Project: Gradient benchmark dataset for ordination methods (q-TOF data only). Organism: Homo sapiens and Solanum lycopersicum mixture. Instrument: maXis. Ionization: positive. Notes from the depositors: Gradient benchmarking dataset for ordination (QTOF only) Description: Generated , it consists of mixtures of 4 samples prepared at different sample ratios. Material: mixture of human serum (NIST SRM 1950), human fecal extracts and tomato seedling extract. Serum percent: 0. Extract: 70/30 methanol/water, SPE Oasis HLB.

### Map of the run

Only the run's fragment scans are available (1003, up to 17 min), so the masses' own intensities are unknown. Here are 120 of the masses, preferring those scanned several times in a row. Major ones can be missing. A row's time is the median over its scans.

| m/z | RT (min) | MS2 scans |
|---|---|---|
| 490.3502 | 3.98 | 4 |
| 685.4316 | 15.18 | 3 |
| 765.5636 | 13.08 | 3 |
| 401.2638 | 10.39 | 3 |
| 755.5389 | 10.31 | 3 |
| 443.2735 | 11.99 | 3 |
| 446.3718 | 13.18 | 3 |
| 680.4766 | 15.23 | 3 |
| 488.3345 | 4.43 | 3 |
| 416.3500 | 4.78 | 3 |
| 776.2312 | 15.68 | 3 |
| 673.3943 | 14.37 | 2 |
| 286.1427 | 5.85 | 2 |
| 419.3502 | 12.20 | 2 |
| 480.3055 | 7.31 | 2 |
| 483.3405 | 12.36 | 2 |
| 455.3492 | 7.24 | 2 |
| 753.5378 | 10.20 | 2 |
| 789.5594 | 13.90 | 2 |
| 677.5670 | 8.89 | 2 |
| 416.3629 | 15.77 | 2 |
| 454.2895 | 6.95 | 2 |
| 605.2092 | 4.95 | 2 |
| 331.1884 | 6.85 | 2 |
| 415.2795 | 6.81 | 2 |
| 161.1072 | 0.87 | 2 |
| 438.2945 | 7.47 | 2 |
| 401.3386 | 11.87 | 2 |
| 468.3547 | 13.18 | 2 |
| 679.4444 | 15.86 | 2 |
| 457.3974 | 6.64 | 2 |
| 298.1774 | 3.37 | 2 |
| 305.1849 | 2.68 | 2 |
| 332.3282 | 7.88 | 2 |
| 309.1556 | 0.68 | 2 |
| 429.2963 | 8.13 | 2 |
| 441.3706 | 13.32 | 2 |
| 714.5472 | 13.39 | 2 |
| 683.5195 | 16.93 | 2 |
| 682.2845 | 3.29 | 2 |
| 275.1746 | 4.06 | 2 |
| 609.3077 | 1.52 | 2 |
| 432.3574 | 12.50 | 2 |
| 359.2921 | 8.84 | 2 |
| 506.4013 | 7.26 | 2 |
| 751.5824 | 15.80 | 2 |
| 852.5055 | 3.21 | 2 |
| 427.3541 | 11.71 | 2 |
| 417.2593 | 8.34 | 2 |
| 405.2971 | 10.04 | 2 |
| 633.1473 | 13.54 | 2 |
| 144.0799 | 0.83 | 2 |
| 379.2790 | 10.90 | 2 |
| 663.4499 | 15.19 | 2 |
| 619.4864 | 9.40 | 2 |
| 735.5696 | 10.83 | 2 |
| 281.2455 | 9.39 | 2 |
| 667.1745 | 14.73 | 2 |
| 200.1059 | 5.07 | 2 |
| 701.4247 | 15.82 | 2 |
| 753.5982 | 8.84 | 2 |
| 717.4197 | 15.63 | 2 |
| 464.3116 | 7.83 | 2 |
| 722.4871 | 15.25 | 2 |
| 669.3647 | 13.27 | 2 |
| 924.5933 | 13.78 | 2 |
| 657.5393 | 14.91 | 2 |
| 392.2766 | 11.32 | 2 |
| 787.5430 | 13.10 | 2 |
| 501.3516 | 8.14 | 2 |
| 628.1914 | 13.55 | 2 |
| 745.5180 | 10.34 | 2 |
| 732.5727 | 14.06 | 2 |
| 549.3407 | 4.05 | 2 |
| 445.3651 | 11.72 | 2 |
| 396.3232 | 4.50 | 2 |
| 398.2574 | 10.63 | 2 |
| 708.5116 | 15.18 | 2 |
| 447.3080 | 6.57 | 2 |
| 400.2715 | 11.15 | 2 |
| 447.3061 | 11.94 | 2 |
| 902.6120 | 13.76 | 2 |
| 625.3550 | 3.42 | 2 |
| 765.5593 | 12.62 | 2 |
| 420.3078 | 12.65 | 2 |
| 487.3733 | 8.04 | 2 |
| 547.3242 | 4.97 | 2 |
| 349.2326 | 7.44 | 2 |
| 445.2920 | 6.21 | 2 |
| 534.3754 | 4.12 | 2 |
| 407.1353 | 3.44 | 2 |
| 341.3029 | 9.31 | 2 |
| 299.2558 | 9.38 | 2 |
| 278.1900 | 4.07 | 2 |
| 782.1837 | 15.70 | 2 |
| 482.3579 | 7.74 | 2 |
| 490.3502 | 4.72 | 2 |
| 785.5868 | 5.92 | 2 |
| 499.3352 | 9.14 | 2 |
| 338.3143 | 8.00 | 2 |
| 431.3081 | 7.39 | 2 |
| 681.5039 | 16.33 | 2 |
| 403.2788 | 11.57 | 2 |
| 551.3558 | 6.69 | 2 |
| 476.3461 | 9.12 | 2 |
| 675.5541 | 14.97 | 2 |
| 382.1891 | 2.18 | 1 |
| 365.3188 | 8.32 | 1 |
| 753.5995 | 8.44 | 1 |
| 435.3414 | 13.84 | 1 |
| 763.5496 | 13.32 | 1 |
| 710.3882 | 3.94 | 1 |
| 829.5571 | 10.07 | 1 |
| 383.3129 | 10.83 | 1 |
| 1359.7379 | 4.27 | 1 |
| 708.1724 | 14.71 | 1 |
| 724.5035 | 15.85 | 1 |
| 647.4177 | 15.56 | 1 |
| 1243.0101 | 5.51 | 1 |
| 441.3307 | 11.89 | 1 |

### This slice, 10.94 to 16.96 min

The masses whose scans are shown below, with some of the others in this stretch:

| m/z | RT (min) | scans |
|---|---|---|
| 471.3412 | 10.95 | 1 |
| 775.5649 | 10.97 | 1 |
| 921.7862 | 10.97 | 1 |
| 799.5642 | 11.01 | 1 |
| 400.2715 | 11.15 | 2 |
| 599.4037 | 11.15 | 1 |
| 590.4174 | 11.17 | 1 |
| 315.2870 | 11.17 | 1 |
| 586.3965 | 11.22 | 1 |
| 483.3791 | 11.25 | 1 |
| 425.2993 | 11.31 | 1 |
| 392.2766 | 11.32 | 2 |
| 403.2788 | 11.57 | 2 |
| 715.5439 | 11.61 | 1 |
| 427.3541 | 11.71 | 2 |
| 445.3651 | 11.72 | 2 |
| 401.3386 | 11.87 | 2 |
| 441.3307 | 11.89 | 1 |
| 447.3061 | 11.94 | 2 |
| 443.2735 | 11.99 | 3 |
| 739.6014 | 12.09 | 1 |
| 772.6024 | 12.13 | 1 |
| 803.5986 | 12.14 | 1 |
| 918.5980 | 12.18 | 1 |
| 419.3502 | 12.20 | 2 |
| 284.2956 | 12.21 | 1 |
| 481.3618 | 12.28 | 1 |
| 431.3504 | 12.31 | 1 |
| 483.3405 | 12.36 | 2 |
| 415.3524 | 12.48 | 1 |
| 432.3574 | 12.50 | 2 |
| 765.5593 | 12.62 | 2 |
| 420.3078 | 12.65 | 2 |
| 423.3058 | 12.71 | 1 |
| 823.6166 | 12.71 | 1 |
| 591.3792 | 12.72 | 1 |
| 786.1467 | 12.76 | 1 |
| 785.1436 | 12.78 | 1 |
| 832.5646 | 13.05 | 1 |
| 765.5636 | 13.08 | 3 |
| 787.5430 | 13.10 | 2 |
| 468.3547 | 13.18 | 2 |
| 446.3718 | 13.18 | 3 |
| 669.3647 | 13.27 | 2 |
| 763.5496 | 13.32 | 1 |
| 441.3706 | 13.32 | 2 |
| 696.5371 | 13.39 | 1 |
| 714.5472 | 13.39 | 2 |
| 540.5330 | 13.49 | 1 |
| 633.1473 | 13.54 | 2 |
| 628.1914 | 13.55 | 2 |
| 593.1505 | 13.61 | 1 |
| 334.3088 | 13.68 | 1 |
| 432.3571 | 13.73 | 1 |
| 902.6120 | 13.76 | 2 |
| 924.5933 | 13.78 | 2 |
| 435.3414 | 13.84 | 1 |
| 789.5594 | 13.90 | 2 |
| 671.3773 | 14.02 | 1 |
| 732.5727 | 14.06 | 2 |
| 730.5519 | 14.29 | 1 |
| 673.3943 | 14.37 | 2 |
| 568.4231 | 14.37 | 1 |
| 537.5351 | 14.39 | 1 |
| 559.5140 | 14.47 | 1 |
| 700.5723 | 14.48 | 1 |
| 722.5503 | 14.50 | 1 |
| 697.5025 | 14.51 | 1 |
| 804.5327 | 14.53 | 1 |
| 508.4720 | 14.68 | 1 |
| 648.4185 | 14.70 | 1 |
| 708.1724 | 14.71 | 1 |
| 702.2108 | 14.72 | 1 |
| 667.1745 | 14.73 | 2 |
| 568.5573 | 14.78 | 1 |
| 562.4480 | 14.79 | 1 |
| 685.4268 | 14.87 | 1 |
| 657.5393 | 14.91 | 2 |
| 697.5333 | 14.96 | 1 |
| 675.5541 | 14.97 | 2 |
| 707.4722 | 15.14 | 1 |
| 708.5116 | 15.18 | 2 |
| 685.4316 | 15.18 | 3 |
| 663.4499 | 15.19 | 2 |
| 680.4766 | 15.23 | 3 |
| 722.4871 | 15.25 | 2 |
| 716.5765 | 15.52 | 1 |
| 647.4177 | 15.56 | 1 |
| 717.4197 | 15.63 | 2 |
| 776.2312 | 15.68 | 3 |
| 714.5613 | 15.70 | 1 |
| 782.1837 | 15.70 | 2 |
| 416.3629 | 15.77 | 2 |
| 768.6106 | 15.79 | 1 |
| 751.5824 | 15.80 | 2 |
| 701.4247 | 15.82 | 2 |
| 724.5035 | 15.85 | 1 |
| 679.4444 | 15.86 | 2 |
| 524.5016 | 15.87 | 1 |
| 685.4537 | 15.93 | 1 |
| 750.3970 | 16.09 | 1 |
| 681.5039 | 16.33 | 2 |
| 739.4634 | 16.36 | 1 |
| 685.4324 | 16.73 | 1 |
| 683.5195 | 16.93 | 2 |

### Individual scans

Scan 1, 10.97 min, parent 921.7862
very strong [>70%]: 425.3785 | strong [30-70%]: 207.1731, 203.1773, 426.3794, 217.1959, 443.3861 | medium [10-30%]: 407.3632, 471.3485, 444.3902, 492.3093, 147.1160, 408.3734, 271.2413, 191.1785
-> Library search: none. No confident formula. Low-mass fragments fit 147.1160 C11H15+.

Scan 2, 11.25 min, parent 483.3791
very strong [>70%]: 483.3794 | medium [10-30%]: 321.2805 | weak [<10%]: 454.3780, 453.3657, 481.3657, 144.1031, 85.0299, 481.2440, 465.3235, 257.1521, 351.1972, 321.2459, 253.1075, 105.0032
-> Ion formula probably C30H52NaO3+. This scan alone may not settle the call.

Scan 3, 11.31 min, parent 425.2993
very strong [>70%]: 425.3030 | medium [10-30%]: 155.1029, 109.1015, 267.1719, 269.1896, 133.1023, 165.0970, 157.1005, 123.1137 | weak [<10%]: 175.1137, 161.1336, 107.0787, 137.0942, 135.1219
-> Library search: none. No confident formula. Low-mass fragments fit 157.1005 C12H13+, 109.1015 C8H13+.

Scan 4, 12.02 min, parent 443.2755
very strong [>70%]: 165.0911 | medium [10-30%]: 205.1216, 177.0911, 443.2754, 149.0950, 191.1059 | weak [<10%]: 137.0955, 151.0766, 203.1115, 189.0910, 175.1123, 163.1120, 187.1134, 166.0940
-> Ion formula probably C25H40NaO5+. This scan alone may not settle the call. Confidence 0.67.
Assigned peaks: 137.0955: C9H13O+; 149.0950: C10H13O+; 163.1120: C11H15O+; 165.0911: C10H13O2+; 175.1123: C12H15O+; 177.0911: C11H13O2+; 189.0910: C12H13O2+; 191.1059: C12H15O2+; 205.1216: C13H17O2+; 443.2754: precursor

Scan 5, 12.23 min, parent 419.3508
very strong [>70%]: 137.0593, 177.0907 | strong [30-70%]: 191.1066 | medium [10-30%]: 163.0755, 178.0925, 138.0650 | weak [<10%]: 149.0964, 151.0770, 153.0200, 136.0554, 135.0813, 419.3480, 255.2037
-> Tentatively Cc1cc(O)cc2c1OC(C)(CCCC(C)CCCC(C)CCCC(C)CO)CC2 or a related isomer (C27H46O3, [M+H]+). Confidence 0.52.
Chance of each structure for C27H46O3 [M+H]+: Cc1cc(O)cc2c1OC(C)(CCCC(C)CCCC(C)CCCC(C)CO)CC2 0.49; none of these 0.51
Assigned peaks: 137.0593: C8H9O2+; 149.0964: C10H13O+; 163.0755: C10H11O2+; 177.0907: C11H13O2+; 191.1066: C12H15O2+; 419.3480: precursor

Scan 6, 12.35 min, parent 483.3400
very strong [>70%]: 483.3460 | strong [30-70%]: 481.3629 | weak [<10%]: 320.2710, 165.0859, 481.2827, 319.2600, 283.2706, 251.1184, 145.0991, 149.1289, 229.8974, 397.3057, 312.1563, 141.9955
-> Ion formula probably C29H48NaO4+. This ion alone may not settle the call.

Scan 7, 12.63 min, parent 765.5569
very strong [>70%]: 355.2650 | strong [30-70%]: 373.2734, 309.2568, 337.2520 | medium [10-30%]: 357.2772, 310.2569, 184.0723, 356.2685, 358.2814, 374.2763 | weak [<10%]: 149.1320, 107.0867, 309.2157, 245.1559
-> Ion formula probably C48H77O7+.

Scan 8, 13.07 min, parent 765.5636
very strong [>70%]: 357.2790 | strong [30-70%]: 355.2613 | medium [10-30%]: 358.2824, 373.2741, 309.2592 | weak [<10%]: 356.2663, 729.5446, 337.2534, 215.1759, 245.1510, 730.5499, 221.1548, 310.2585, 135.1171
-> Ion formula probably C48H77O7+. Confidence 0.51.
Chance of each structure for C48H76O7 [M+H]+: CC(CCC(=O)OC1CCC2(C)C(CCC3C2CC(O)C2(C)C(C(C)CCC(=O)O)CCC32)C1)C1CCC2C3CCC4CC(O)CCC4(C)C3CC(=O)C12C 0.16; none of these 0.84
Assigned peaks: 135.1171: C10H15+; 337.2534: C24H33O+; 355.2613: C24H35O2+; 357.2790: C24H37O2+; 373.2741: C24H37O3+; 729.5446: C48H73O5+ loss of 2 H2O

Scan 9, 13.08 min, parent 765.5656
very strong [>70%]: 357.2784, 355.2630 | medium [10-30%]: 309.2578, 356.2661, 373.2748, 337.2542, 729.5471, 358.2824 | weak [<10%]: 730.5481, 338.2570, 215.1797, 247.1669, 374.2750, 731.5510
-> Ion formula probably C48H77O7+. Confidence 0.51.
Chance of each structure for C48H76O7 [M+H]+: CC(CCC(=O)OC1CCC2(C)C(CCC3C2CC(O)C2(C)C(C(C)CCC(=O)O)CCC32)C1)C1CCC2C3CCC4CC(O)CCC4(C)C3CC(=O)C12C 0.16; none of these 0.84
Assigned peaks: 215.1797: C16H23+; 309.2578: C23H33+; 355.2630: C24H35O2+; 357.2784: C24H37O2+; 373.2748: C24H37O3+; 729.5471: C48H73O5+ loss of 2 H2O

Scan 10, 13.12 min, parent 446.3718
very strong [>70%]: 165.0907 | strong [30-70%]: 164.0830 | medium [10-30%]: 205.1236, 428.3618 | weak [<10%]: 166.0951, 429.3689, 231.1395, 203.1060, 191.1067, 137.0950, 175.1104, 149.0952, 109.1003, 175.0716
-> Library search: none. Tentative formulas, best first: C27H48N3O2+ 0.86; C25H53NO3P+ 0.10. The first would be C27H47N3O2 as [M+H]+. If C27H48N3O2+: peaks explained: 428.3618 C27H46N3O+, 203.1060 C13H15O2+, 191.1067 C12H15O2+, 165.0907 C10H13O2+, 149.0952 C10H13O+, 137.0950 C9H13O+, 109.1003 C8H13+. Mass differences fit H2O to 428.3618.

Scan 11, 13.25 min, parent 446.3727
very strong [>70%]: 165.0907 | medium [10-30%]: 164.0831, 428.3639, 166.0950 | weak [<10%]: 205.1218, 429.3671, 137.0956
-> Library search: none. Tentative formulas, best first: C25H53NO3P+ 0.19; C27H48N3O2+ 0.14. Mass differences fit H2O to 428.3639.

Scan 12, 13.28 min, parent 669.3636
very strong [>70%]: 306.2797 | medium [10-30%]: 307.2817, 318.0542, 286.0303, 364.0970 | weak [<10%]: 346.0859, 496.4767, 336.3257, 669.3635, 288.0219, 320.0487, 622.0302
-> Ion formula probably C38H54ClN2O6+. Confidence 0.65.
Chance of each structure for C38H53ClN2O6 [M+H]+: CCCCCC=CCC=CCCCCCCCC(=O)NCCOCc1nc(C)c(C(=O)OC)c(-c2ccccc2Cl)c1C(=O)OCC (in silico) 0.18; none of these 0.82
Assigned peaks: 306.2797: C20H36NO+; 336.3257: C22H42NO+; 669.3635: precursor

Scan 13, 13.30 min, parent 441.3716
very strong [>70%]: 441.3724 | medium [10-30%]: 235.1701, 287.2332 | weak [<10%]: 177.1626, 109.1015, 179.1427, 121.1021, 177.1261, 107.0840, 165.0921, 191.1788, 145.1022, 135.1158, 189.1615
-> Ion formula probably C30H49O2+.

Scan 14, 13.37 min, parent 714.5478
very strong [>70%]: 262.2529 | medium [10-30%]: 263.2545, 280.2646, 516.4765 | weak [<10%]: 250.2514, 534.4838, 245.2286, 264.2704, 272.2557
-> Likely formula C40H75NO9 ([M+H]+, ion C40H76NO9+). Confidence 0.98.
Assigned peaks: 250.2514: C17H32N+; 262.2529: C18H32N+; 516.4765: C34H62NO2+

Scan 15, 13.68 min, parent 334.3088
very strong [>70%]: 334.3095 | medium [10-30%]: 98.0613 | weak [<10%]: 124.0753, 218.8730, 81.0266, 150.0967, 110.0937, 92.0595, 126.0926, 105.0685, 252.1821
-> Composition C22H40NO+; not identified further. This scan alone may not settle the call.

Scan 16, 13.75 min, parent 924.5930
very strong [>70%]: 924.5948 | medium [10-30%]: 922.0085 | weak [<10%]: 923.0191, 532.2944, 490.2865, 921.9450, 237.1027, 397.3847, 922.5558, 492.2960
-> Ion formula probably C50H87NO12P+. This scan alone may not settle the call.

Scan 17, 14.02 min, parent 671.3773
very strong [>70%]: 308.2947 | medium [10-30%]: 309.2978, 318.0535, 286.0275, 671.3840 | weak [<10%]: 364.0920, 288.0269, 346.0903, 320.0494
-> Ion formula probably C38H56ClN2O6+. Confidence 0.57.
Chance of each structure for C38H55ClN2O6 [M+H]+: CCCCCCCCC=CCCCCCCCC(=O)NCCOCc1nc(C)c(C(=O)OC)c(-c2ccccc2Cl)c1C(=O)OCC (in silico) 0.21; none of these 0.79
Assigned peaks: 288.0269: C11H11ClNO6+; 308.2947: C20H38NO+; 364.0920: C18H19ClNO5+; 671.3840: precursor

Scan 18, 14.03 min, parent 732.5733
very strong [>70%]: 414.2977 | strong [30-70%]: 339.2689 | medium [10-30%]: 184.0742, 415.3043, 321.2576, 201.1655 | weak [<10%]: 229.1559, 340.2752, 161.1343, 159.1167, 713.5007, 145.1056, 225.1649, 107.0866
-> Likely formula C44H77NO7 ([M+H]+, ion C44H78NO7+). This scan alone may not settle the call. Confidence 0.81.
Chance of each structure for C44H77NO7 [M+H]+: CCCCCCC(O)CCCCCCCCCCC(=O)OC1CCC2(C)C(CCC3C2CC(O)C2(C)C(C(C)CCC(=O)NCC(=O)O)CCC32)C1 (in silico) 0.13; none of these 0.87
Assigned peaks: 159.1167: C12H15+; 321.2576: C24H33+; 339.2689: C24H35O+; 414.2977: C26H40NO3+; 415.3043: C23H43O6+

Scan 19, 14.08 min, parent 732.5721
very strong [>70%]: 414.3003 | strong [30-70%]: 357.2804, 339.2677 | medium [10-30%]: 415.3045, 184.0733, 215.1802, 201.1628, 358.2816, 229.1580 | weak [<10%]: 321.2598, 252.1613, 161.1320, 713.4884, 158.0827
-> Likely formula C44H77NO7 ([M+H]+, ion C44H78NO7+). This scan alone may not settle the call. Confidence 0.81.
Chance of each structure for C44H77NO7 [M+H]+: CCCCCCC(O)CCCCCCCCCCC(=O)OC1CCC2(C)C(CCC3C2CC(O)C2(C)C(C(C)CCC(=O)NCC(=O)O)CCC32)C1 (in silico) 0.13; none of these 0.87
Assigned peaks: 161.1320: C12H17+; 201.1628: C15H21+; 229.1580: C16H21O+; 339.2677: C24H35O+; 414.3003: C26H40NO3+

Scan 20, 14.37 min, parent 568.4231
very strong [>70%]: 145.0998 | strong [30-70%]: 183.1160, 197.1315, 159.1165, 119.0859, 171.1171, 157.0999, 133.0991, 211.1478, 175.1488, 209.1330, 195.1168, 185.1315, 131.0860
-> Ion formula probably C40H55O2+. What was isolated is the M+1 isotope of that ion. Confidence 0.82.

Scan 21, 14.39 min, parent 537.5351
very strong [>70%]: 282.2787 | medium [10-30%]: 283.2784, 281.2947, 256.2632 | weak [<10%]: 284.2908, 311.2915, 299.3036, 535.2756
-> Tentatively N-[2-(hexadecanoylamino)ethyl]hexadecanamide, CCCCCCCCCCCCCCCC(=O)NCCNC(=O)CCCCCCCCCCCCCCC or a related isomer (C34H68N2O2, [M+H]+). This scan alone may not settle the call. Confidence 0.69.
Assigned peaks: 256.2632: C16H34NO+; 281.2947: C18H37N2+; 282.2787: C18H36NO+; 299.3036: C18H39N2O+

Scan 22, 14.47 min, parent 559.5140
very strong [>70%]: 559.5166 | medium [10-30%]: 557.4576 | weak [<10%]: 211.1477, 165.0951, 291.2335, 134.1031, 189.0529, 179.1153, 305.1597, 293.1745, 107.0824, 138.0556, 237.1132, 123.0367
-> Ion formula probably C34H68N2NaO2+. This ion alone may not settle the call.

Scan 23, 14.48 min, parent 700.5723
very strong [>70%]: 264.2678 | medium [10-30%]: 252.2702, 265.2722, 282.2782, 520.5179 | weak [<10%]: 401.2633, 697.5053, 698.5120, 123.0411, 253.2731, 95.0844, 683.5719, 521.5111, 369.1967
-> Likely formula C40H77NO8 ([M+H]+, ion C40H78NO8+). This scan alone may not settle the call. Confidence 0.83.
Assigned peaks: 95.0844: C7H11+; 264.2678: C18H34N+; 282.2782: C18H36NO+

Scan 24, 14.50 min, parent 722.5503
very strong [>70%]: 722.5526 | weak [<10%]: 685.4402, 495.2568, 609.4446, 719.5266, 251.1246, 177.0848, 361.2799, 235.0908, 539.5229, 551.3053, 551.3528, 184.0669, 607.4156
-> Composition C40H77NNaO8+; not identified further. This ion alone may not settle the call.

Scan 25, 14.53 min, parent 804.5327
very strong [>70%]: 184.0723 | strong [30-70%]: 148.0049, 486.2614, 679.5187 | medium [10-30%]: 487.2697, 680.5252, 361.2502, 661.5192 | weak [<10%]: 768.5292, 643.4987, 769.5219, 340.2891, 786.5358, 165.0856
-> Ion formula probably C42H79NO11P+. Confidence 0.66.
Assigned peaks: 184.0723: C5H15NO4P+; 486.2614: C24H41NO7P+; 487.2697: C24H42NO7P+•; 661.5192: C40H72NO4P+•

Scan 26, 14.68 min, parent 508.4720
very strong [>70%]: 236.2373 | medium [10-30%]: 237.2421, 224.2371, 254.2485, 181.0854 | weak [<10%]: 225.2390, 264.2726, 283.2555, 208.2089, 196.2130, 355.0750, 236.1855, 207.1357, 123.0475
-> Ion formula probably C32H62NO3+. This ion alone may not settle the call. Confidence 0.60.
Assigned peaks: 181.0854: C10H13O3+; 224.2371: C15H30N+; 236.2373: C16H30N+; 254.2485: C16H32NO+

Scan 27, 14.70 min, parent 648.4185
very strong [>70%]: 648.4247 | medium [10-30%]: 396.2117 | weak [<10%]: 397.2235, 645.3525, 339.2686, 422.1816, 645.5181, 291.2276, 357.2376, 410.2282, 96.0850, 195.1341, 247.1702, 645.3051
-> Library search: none. Tentative formulas, best first: C35H58N3O8+ 0.34.

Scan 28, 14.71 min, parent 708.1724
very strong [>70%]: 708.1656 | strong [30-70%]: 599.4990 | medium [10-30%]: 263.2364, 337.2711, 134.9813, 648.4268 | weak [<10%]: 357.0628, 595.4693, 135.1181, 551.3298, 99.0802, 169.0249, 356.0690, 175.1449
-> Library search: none. No confident formula. Low-mass fragments fit 99.0802 C6H11O+.

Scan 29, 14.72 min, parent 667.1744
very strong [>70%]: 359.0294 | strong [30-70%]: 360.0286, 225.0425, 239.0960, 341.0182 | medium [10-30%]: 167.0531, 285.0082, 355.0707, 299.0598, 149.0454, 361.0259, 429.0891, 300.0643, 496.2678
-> Reads as siloxane background ion. Confidence 0.95.

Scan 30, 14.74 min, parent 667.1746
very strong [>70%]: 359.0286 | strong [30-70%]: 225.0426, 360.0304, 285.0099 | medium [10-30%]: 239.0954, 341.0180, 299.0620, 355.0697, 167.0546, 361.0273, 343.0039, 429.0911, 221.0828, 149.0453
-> Reads as siloxane background ion. Confidence 0.95.

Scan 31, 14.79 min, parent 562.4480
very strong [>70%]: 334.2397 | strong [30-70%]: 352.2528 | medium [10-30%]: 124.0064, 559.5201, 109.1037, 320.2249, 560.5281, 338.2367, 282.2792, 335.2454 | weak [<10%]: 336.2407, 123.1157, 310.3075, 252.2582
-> Likely formula C31H63NO5S ([M+H]+, ion C31H64NO5S+). This scan alone may not settle the call. Confidence 0.88.
Chance of each structure for C31H63NO5S [M+H]+: 3-hydroxy-2-(tetradecanoylamino)heptadecane-1-sulfonic acid, CCCCCCCCCCCCCCC(O)C(CS(=O)(=O)O)NC(=O)CCCCCCCCCCCCC 0.25; none of these 0.75
Assigned peaks: 123.1157: C9H15+; 124.0064: C2H6NO3S+; 282.2792: C18H36NO+; 320.2249: C16H34NO3S+; 334.2397: C17H36NO3S+; 338.2367: C16H36NO4S+

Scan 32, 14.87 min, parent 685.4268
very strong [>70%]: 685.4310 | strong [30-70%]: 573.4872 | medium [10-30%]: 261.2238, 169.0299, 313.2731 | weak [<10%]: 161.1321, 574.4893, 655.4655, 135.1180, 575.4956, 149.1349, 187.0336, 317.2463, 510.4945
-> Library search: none. No confident formula. Low-mass fragments fit 161.1321 C12H17+.

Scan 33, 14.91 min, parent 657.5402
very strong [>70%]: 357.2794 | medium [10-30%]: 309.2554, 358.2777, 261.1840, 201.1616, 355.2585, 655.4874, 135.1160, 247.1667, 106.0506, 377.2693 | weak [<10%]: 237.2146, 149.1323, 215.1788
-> Likely formula C42H72O5 ([M+H]+, ion C42H73O5+). Confidence 0.82. Class: Steroids and steroid derivatives.
Chance of each structure for C42H72O5 [M+H]+: CCCCCCCCC=CCCCCCCCC(=O)OC1CCC2(C)C(CCC3C2CC(O)C2(C)C(C(C)CCC(=O)O)CCC32)C1 0.19; CCCCCCCCC=CCCCCCCCC(=O)OC1CCC2(C)C(C1)CC(O)C1C2CCC2(C)C(C(C)CCC(=O)O)CCC12 (in silico) 0.12; CCCCCCCCC=CCCCCCCCC(=O)OC1CC2CC(O)CCC2(C)C2CCC3(C)C(C(C)CCC(=O)O)CCC3C12 0.06; none of these 0.63
Assigned peaks: 135.1160: C10H15+; 149.1323: C11H17+; 215.1788: C16H23+; 261.1840: C17H25O2+; 309.2554: C23H33+; 357.2794: C24H37O2+; 377.2693: C23H37O4+

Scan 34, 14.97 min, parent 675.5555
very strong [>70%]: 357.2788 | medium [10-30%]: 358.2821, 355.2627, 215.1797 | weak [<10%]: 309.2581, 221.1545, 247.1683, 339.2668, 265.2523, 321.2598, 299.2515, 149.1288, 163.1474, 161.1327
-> Likely formula C42H74O6 ([M+H]+, ion C42H75O6+). This scan alone may not settle the call. Confidence 0.78.
Chance of each structure for C42H74O6 [M+H]+: CCCCCCC(O)CCCCCCCCCCC(=O)OC1CCC2(C)C(CCC3C2CC(O)C2(C)C(C(C)CCC(=O)O)CCC32)C1 (in silico) 0.06; CCCCCCC(O)CCCCCCCCCCC(=O)OC1CCC2(C)C(C1)CC(O)C1C2CCC2(C)C(C(C)CCC(=O)O)CCC12 (in silico) 0.04; none of these 0.90
Assigned peaks: 161.1327: C12H17+; 163.1474: C12H19+; 215.1797: C16H23+; 247.1683: C16H23O2+; 265.2523: C18H33O+; 309.2581: C23H33+; 339.2668: C24H35O+; 355.2627: C24H35O2+; 357.2788: C24H37O2+

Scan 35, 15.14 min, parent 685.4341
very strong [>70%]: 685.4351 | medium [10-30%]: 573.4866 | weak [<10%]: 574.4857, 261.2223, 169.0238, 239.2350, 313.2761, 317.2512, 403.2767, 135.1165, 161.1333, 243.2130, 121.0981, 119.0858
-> Ion formula probably C42H63NaO4P+. This ion alone may not settle the call.

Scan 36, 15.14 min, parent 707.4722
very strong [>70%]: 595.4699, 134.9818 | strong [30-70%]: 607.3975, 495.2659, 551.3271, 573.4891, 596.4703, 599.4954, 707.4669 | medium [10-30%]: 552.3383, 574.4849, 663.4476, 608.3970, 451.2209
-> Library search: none. No confident formula.

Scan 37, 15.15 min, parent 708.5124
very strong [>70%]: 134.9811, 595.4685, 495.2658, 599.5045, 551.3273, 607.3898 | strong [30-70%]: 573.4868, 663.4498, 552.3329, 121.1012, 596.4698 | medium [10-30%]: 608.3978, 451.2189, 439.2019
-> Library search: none. No confident formula. Low-mass fragments fit 121.1012 C9H13+.

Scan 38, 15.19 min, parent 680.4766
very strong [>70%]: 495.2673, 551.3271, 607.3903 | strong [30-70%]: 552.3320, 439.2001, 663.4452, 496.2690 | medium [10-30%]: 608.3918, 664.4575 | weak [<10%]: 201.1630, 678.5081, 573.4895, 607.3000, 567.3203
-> Likely Tris(2,4-di-tert-butylphenyl)phosphate, CC(C)(C)c1ccc(OP(=O)(Oc2ccc(C(C)(C)C)cc2C(C)(C)C)Oc2ccc(C(C)(C)C)cc2C(C)(C)C)c(C(C)(C)C)c1 (C42H63O4P, [M+NH4]+). Confidence 0.78.
Chance of each structure for C42H63O4P [M+NH4]+: Tris(2,4-di-tert-butylphenyl)phosphate, CC(C)(C)c1ccc(OP(=O)(Oc2ccc(C(C)(C)C)cc2C(C)(C)C)Oc2ccc(C(C)(C)C)cc2C(C)(C)C)c(C(C)(C)C)c1 0.78; none of these 0.22
Assigned peaks: 201.1630: C15H21+; 439.2001: C26H32O4P+; 495.2673: C30H40O4P+; 551.3271: C34H48O4P+; 607.3903: C38H56O4P+ loss of C4H11N; 664.4575: C42H65O4P+•

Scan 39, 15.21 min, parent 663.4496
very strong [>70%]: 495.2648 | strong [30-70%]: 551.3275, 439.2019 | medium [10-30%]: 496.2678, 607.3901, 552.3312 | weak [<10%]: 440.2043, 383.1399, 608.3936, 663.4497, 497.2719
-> Comes out with scan 38, and the two masses fit one molecule, C42H63O4P, as [M+NH4]+ there and [M+H]+ here. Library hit: Tris(2,4-di-tert-butylphenyl)phosphate; C42H63O4P; [M+H]+; CC(C)(C)c1ccc(OP(=O)(Oc2ccc(C(C)(C)C)cc2C(C)(C)C)Oc2ccc(C(C)(C)C)cc2C(C)(C)C)c(C(C)(C)C)c1. A positional isomer or stereoisomer could give the same spectrum.
Assigned peaks: 383.1399: C22H24O4P+; 439.2019: C26H32O4P+; 495.2648: C30H40O4P+; 551.3275: C34H48O4P+; 607.3901: C38H56O4P+ loss of C4H8; 663.4497: precursor

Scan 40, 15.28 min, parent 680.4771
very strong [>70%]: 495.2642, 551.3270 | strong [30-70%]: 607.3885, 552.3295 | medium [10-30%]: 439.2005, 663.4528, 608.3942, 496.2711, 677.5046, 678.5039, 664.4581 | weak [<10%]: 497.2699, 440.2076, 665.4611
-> Likely Tris(2,4-di-tert-butylphenyl)phosphate, CC(C)(C)c1ccc(OP(=O)(Oc2ccc(C(C)(C)C)cc2C(C)(C)C)Oc2ccc(C(C)(C)C)cc2C(C)(C)C)c(C(C)(C)C)c1 (C42H63O4P, [M+NH4]+). Confidence 0.79.
Chance of each structure for C42H63O4P [M+NH4]+: Tris(2,4-di-tert-butylphenyl)phosphate, CC(C)(C)c1ccc(OP(=O)(Oc2ccc(C(C)(C)C)cc2C(C)(C)C)Oc2ccc(C(C)(C)C)cc2C(C)(C)C)c(C(C)(C)C)c1 0.79; none of these 0.21
Assigned peaks: 439.2005: C26H32O4P+; 495.2642: C30H40O4P+; 496.2711: C30H41O4P+•; 551.3270: C34H48O4P+; 607.3885: C38H56O4P+ loss of C4H11N; 663.4528: C42H64O4P+ loss of NH3; 664.4581: C42H65O4P+•

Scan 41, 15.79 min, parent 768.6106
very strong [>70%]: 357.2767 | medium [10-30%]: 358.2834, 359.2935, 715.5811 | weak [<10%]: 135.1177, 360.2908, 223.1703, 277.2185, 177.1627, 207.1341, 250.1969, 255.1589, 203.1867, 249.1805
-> Ion formula probably C48H82NO6+. This ion alone may not settle the call. Confidence 0.71.
Assigned peaks: 177.1627: C13H21+; 255.1589: C14H23O4+; 357.2767: C24H37O2+; 359.2935: C24H39O2+

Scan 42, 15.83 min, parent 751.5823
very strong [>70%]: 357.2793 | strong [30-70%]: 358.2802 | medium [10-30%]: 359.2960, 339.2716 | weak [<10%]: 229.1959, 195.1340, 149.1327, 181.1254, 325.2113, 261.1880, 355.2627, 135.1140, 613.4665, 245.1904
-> Ion formula probably C48H79O6+. This scan alone may not settle the call. Confidence 0.79.
Assigned peaks: 149.1327: C11H17+; 245.1904: C17H25O+; 355.2627: C24H35O2+; 357.2793: C24H37O2+

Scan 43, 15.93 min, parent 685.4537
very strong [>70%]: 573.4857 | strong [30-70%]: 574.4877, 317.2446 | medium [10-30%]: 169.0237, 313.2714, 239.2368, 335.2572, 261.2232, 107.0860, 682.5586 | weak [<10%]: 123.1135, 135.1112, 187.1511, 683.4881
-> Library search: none. No confident formula. Low-mass fragments fit 169.0237 C6H5N2O4+, 107.0860 C8H11+.

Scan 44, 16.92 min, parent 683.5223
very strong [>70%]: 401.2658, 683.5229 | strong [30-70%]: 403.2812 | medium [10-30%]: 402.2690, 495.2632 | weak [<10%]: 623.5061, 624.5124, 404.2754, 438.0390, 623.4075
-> Ion formula probably C41H72NaO6+. This scan alone may not settle the call. Confidence 0.73.
Assigned peaks: 403.2812: C23H40NaO4+; 683.5229: precursor

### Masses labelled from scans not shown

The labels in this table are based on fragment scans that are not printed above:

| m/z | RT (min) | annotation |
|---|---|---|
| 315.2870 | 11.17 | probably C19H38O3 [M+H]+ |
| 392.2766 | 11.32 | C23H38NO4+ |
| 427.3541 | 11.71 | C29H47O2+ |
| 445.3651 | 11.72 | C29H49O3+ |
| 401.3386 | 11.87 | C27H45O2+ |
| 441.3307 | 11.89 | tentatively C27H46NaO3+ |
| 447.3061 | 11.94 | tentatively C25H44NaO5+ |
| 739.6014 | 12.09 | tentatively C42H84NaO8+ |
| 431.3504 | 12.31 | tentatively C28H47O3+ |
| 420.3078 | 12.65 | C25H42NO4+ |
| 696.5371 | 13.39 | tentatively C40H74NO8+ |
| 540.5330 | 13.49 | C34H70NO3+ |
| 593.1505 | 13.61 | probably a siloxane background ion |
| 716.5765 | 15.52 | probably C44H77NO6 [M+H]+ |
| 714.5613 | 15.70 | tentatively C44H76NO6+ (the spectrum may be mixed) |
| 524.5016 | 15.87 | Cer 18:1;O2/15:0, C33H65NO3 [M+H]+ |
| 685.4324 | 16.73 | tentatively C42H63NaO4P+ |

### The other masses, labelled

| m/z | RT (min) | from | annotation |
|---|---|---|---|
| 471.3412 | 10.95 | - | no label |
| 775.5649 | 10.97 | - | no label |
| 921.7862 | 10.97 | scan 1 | no label |
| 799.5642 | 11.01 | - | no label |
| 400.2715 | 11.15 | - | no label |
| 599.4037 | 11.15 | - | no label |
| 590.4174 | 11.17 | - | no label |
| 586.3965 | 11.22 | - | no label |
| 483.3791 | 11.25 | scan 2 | tentatively C30H52NaO3+ |
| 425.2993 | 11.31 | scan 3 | no label |
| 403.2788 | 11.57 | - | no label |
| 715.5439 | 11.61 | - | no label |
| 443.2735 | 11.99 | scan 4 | tentatively C25H40NaO5+ |
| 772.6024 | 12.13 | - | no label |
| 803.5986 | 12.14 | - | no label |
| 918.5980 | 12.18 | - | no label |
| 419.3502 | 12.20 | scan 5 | tentatively Cc1cc(O)cc2c1OC(C)(CCCC(C)CCCC(C)CCCC(C)CO)CC2 or an isomer, C27H46O3 [M+H]+ |
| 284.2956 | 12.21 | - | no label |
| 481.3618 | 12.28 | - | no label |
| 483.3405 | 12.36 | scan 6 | tentatively C29H48NaO4+ |
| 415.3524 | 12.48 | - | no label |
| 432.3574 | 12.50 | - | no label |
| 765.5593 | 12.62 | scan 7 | tentatively C48H77O7+ |
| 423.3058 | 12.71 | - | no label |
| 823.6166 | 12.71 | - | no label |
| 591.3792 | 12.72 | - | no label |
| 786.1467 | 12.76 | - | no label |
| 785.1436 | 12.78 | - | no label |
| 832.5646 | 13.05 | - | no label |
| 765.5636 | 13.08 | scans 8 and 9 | tentatively C48H77O7+ |
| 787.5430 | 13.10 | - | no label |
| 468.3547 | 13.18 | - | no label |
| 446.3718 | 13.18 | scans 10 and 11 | no label |
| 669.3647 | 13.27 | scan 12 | tentatively C38H54ClN2O6+ |
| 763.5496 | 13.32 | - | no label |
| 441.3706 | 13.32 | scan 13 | tentatively C30H49O2+ |
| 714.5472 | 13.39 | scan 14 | probably C40H75NO9 [M+H]+ |
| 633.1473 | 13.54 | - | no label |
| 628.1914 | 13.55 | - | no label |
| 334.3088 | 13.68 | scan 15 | probably C22H40NO+ |
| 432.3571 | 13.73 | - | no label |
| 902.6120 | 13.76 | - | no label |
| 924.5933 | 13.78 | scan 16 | tentatively C50H87NO12P+ |
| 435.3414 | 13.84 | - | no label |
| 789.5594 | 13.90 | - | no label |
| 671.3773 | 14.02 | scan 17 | tentatively C38H56ClN2O6+ |
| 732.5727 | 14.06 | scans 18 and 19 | probably C44H77NO7 [M+H]+ |
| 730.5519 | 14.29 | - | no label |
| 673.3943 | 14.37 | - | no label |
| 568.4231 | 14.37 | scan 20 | perhaps an isotope peak of C40H55O2+ |
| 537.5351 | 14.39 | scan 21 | tentatively N-[2-(hexadecanoylamino)ethyl]hexadecanamide or an isomer, C34H68N2O2 [M+H]+, usually a lab contaminant |
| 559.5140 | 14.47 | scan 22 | tentatively C34H68N2NaO2+ |
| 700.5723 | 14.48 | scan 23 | probably C40H77NO8 [M+H]+ |
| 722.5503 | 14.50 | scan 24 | probably C40H77NNaO8+ |
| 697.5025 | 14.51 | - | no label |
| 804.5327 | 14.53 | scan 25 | tentatively C42H79NO11P+ |
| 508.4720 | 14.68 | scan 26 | tentatively C32H62NO3+ |
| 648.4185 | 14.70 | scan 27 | no label |
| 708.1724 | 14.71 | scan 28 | no label |
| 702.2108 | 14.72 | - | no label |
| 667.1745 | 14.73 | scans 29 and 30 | probably a siloxane background ion |
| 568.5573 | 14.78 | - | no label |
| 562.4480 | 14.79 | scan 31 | probably C31H63NO5S [M+H]+ |
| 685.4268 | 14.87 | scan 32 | no label |
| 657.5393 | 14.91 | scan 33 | probably C42H72O5 [M+H]+ |
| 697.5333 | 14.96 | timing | probably [M+Na]+ of the molecule that gives 675.5541 (C42H74O6) |
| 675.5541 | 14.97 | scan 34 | probably C42H74O6 [M+H]+ |
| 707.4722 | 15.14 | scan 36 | no label |
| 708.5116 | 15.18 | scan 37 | no label |
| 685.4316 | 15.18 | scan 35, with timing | probably [M+Na]+ of the molecule that gives 663.4499 (putatively Tris(2,4-di-tert-butylphenyl)phosphate), usually a lab contaminant |
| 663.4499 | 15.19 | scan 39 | putatively Tris(2,4-di-tert-butylphenyl)phosphate, C42H63O4P [M+H]+, usually a lab contaminant |
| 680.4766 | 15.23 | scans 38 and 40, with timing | probably [M+NH4]+ of the molecule that gives 663.4499 (putatively Tris(2,4-di-tert-butylphenyl)phosphate), usually a lab contaminant |
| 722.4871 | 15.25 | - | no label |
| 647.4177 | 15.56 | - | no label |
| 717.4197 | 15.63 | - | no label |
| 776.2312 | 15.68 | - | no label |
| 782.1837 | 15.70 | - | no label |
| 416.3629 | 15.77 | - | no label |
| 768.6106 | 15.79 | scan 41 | tentatively C48H82NO6+ |
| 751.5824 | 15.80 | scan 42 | tentatively C48H79O6+ |
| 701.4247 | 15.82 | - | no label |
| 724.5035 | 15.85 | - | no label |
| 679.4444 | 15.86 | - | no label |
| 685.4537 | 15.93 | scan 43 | no label |
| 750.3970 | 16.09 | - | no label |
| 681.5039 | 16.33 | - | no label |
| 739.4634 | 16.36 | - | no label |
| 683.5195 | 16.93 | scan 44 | tentatively C41H72NaO6+ |

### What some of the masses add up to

- At 14.97 min, 2 masses probably come from one molecule, C42H74O6: 675.5541 [M+H]+ and 697.5333 [M+Na]+.
- At 15.19 min, 3 masses probably come from one molecule, putatively Tris(2,4-di-tert-butylphenyl)phosphate (C42H63O4P), usually a lab contaminant: 663.4499 [M+H]+, 685.4316 [M+Na]+ and 680.4766 [M+NH4]+.